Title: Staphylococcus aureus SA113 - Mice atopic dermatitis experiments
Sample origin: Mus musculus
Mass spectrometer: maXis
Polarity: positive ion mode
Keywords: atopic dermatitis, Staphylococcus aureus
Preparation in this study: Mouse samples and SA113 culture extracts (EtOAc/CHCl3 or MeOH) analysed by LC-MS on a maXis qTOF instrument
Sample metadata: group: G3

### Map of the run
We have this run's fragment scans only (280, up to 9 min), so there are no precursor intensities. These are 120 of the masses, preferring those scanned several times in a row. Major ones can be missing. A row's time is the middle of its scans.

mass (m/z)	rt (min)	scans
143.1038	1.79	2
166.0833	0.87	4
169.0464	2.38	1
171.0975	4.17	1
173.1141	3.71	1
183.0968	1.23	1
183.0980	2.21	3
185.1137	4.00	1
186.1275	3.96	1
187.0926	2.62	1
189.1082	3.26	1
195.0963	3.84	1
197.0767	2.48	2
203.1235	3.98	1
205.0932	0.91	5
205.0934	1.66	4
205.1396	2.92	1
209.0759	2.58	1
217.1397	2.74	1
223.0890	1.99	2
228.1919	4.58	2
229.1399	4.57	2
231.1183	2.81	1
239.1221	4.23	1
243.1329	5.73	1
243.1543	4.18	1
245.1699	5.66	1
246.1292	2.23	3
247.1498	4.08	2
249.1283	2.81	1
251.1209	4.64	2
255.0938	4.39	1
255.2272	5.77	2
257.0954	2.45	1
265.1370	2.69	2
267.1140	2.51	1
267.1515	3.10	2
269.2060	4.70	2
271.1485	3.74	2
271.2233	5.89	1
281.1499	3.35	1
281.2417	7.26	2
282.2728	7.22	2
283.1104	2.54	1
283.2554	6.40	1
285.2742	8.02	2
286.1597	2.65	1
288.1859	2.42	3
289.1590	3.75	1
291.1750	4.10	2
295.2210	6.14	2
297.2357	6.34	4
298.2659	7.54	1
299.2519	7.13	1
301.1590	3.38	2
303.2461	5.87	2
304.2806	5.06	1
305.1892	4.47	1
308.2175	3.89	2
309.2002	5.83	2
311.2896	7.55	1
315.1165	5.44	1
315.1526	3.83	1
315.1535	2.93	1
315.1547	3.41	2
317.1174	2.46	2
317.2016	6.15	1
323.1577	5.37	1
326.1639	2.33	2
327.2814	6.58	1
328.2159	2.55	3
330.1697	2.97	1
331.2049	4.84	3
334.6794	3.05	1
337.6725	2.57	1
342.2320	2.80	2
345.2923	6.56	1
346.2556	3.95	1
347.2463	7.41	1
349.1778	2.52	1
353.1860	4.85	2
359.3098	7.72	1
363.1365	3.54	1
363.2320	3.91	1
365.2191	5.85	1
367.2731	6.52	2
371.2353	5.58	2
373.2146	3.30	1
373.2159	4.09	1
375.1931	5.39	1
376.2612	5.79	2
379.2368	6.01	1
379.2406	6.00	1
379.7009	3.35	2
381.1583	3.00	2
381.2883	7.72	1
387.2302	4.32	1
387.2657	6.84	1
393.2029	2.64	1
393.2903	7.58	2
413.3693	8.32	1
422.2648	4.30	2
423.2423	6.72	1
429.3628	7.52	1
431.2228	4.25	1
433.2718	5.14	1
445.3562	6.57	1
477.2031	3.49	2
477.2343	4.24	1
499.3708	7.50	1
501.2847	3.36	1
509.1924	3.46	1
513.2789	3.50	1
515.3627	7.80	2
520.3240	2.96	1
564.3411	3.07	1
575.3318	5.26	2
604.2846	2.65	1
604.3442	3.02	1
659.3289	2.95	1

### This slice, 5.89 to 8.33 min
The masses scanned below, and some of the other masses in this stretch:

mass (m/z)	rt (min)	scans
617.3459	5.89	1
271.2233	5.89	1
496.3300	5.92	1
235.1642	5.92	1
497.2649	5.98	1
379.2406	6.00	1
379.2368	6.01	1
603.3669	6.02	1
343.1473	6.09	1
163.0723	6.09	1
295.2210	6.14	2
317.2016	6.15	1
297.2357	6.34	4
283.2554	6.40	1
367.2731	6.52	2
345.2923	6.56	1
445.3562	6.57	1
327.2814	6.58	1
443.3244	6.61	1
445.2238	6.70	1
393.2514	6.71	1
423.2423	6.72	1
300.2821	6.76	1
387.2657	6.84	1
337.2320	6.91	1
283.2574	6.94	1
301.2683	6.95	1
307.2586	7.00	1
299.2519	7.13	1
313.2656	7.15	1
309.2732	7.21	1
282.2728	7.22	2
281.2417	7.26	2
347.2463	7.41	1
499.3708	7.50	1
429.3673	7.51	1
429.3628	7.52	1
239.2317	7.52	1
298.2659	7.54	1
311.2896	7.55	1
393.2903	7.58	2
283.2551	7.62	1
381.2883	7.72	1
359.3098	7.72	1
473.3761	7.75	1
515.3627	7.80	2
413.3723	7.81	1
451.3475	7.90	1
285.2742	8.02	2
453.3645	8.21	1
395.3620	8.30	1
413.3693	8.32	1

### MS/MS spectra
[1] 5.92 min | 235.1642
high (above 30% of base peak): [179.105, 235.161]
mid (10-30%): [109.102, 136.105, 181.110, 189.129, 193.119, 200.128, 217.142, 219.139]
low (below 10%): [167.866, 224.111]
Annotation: Neutral losses: H2O + NH3 to 200.128, C3H6 to 193.119, C4H8 to 179.105. Formula candidates: C10H23N2O4+ 0.09.

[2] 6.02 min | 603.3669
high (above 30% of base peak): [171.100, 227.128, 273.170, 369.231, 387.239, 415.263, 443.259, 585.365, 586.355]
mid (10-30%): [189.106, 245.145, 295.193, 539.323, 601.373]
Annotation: Neutral losses: H2O to 585.365.

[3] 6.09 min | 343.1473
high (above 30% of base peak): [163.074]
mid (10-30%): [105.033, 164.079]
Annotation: [M+H]+ of C20H22O5; best candidate, uncertain: Di(propylene glycol) dibenzoate, CC(COCC(C)OC(=O)c1ccccc1)OC(=O)c1ccccc1. Class: Benzene and substituted derivatives.
Peak formulas, by exact mass:
- 105.033 C7H5O+
- 163.074 C10H11O2+ loss of C10H12O3
Candidates for C20H22O5 [M+H]+, with the chance of each:
- Di(propylene glycol) dibenzoate, CC(COCC(C)OC(=O)c1ccccc1)OC(=O)c1ccccc1: 0.61
- 2-(2-benzoyloxypropoxy)propyl benzoate, CC(COC(=O)c1ccccc1)OCC(C)OC(=O)c1ccccc1: 0.11
- 3-(3-benzoyloxypropoxy)propyl benzoate, O=C(OCCCOCCCOC(=O)c1ccccc1)c1ccccc1: 0.10
- 2-(1-benzoyloxypropan-2-yloxy)propyl benzoate, CC(COC(=O)c1ccccc1)OC(C)COC(=O)c1ccccc1: 0.09
- something else: 0.09

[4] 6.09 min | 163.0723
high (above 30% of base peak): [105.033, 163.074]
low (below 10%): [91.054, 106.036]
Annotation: Best ion formula, uncertain: C10H11O2+. A better scan would help confirm this.
Peak formulas, by exact mass:
- 91.054 C7H7+ loss of C3H4O2
- 105.033 C7H5O+ loss of C3H6O
- 163.074 C10H11O2+ (precursor)
Candidates, with the chance of each:
- Benzoylacetone, CC(=O)CC(=O)c1ccccc1 as [M+H]+: 0.28
- Allyl benzoate, C=CCOC(=O)c1ccccc1 as [M+H]+: 0.14
- 3-hydroxypropyl benzoate, O=C(OCCCO)c1ccccc1 as [M+H-H2O]+: 0.04
- something else: 0.54

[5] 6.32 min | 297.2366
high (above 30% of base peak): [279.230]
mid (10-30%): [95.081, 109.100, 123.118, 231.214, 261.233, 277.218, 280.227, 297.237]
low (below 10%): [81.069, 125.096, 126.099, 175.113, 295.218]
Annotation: Neutral losses: H2O to 279.230. Small ions: 123.118 C9H15+.

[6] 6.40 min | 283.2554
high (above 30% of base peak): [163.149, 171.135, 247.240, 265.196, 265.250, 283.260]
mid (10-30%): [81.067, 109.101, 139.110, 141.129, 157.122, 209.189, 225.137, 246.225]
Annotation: Not annotated.

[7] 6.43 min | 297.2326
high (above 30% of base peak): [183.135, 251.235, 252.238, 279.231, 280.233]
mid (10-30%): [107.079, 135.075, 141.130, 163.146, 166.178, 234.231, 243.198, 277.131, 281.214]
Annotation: No confident match or formula.

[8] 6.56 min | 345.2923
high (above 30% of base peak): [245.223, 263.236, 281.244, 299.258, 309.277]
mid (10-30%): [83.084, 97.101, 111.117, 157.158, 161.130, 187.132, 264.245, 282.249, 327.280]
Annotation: Neutral losses: 2 H2O to 309.277. Small ions: 111.117 C8H15+, 97.101 C7H13+, 83.084 C6H11+.

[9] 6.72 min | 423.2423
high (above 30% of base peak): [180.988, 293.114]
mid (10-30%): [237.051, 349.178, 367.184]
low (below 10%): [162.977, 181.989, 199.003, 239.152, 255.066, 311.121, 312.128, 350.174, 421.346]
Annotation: Likely dibutyl 2-dibutoxyphosphorylbutanedioate, CCCCOC(=O)CC(C(=O)OCCCC)P(=O)(OCCCC)OCCCC (C20H39O7P, [M+H]+).
Peak formulas, by exact mass:
- 180.988 C4H6O6P+
- 237.051 C8H14O6P+ loss of C12H26O
- 293.114 C12H22O6P+ loss of C8H18O
- 349.178 C16H30O6P+ loss of C4H10O
Candidates for C20H39O7P [M+H]+, with the chance of each:
- dibutyl 2-dibutoxyphosphorylbutanedioate, CCCCOC(=O)CC(C(=O)OCCCC)P(=O)(OCCCC)OCCCC: 0.73
- something else: 0.27

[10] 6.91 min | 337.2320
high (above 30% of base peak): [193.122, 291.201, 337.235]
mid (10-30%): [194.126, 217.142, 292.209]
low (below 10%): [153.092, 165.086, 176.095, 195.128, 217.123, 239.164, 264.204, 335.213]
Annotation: Best ion formula, uncertain: C20H33O4+. A better scan would help confirm this.

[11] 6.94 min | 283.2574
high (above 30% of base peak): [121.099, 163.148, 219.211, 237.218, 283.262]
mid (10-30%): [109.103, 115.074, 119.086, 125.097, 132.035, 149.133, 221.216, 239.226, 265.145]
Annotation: Neutral losses: C2H6O to 237.218.

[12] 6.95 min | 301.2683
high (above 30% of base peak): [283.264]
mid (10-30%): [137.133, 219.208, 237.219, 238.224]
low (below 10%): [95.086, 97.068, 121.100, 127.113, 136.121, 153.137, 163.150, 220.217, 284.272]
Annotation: Ion C18H37O3+, likely [M+H]+ of C18H36O3; structure open. A better scan would help confirm this.
Peak formulas, by exact mass:
- 95.086 C7H11+
- 121.100 C9H13+
- 127.113 C8H15O+ loss of C10H22O2
- 137.133 C10H17+
- 163.150 C12H19+
- 283.264 C18H35O2+ loss of H2O

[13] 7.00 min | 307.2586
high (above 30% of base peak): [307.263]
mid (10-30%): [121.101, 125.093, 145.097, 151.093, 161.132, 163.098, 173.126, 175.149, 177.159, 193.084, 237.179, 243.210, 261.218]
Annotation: Best ion formula, uncertain: C20H35O2+. A better scan would help confirm this.

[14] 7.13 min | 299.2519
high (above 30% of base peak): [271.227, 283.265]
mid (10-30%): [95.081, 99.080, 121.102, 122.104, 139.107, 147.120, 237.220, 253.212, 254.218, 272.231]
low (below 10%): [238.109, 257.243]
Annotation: Neutral losses: C2H6O to 253.212. Small ions: 121.102 C9H13+.

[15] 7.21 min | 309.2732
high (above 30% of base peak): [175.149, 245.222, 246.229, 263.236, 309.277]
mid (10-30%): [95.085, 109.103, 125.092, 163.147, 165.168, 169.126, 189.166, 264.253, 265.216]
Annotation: Best ion formula, uncertain: C20H37O2+. A better scan would help confirm this. Much of the strong signal is not assigned to this ion.

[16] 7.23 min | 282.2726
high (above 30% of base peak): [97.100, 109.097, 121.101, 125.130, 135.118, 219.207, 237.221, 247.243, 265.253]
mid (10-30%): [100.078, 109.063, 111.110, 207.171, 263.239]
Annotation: No annotation.

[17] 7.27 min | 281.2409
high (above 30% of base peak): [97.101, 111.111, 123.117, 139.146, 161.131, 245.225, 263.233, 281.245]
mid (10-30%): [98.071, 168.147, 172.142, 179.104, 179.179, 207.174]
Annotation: Neutral losses: H2O to 263.233.

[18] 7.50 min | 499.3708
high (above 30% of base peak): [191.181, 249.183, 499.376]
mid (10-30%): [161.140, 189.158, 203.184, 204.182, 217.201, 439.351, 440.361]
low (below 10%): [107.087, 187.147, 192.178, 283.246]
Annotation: Neutral losses: C2H4O2 to 439.351. Small ions: 161.140 C6H17N4O+, 107.087 C8H11+.

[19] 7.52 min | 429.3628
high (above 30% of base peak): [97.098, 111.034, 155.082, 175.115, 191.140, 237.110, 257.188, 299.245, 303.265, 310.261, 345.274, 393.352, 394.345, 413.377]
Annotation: Formula candidates: C24H49N2O4+ 0.13.

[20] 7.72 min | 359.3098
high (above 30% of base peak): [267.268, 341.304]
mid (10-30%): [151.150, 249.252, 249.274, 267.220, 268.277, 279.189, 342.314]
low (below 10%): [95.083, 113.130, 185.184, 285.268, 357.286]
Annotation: A weak lead: MG 18:0, C21H42O4, [M+H]+. A better scan would help confirm this.
Peak formulas, by exact mass:
- 151.150 C11H19+
- 267.268 C18H35O+ loss of C3H8O3
- 341.304 C21H41O3+ loss of H2O

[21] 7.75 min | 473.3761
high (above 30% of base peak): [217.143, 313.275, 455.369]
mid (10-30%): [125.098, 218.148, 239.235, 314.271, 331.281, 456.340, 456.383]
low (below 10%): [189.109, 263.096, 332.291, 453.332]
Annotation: Neutral losses: H2O to 455.369. Small ions: 125.098 C8H13O+.

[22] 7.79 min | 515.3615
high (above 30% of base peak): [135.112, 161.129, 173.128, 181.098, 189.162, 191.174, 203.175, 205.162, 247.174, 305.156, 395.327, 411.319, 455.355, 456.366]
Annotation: Small ions: 135.112 C5H15N2O2+.

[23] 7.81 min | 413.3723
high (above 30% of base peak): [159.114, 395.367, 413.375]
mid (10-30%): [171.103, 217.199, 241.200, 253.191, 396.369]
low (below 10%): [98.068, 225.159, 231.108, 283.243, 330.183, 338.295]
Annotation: Composition C29H49O+; not identified further. A better scan would help confirm this.

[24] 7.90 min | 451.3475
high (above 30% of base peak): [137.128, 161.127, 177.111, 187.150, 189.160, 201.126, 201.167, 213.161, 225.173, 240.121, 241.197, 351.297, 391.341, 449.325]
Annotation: Unassigned.

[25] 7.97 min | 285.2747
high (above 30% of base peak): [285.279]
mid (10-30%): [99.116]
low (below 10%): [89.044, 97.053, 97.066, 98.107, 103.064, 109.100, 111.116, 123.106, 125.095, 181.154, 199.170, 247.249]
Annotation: Best ion formula, uncertain: C18H37O2+. A better scan would help confirm this.

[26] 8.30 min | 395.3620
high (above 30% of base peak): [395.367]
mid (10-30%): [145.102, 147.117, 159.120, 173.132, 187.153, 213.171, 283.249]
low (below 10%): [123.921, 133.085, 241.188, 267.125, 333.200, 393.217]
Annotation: Small ions: 145.102 C11H13+.

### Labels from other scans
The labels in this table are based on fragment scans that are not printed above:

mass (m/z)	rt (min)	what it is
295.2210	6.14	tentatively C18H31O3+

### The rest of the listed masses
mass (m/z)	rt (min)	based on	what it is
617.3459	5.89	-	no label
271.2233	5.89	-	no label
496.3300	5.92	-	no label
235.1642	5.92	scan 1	no label
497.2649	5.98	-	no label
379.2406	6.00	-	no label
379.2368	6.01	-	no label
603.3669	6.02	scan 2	no label
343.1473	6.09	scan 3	tentatively Di(propylene glycol) dibenzoate, C20H22O5 [M+H]+, usually a lab contaminant
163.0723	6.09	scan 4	tentatively C10H11O2+
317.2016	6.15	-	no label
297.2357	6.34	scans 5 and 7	no label
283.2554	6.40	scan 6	no label
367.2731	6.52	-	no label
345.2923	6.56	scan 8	no label
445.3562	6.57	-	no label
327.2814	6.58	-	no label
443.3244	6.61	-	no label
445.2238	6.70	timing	probably [M+Na]+ of the molecule that gives 423.2423 (likely dibutyl 2-dibutoxyphosphorylbutanedioate), usually a lab contaminant
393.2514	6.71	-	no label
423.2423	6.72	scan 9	likely dibutyl 2-dibutoxyphosphorylbutanedioate, C20H39O7P [M+H]+, usually a lab contaminant
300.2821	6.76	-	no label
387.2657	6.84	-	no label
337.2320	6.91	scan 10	tentatively C20H33O4+
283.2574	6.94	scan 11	no label
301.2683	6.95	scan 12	probably C18H36O3 [M+H]+
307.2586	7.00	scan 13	tentatively C20H35O2+
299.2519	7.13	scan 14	no label
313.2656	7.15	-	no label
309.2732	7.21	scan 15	tentatively C20H37O2+ (the spectrum may be mixed)
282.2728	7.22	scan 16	no label
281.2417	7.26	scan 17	no label
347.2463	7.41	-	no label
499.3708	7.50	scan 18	no label
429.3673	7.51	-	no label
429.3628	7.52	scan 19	no label
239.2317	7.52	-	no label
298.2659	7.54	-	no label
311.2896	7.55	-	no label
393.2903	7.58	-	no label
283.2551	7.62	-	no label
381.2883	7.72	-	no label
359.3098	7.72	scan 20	tentatively MG 18:0, C21H42O4 [M+H]+
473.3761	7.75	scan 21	no label
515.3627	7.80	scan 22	no label
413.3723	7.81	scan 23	probably C29H49O+
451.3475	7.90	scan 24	no label
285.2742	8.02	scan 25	tentatively C18H37O2+
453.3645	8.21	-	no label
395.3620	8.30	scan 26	no label
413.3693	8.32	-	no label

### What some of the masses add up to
- At 6.72 min, 2 masses probably come from one molecule, likely dibutyl 2-dibutoxyphosphorylbutanedioate (C20H39O7P), usually a lab contaminant: 423.2423 [M+H]+ and 445.2238 [M+Na]+.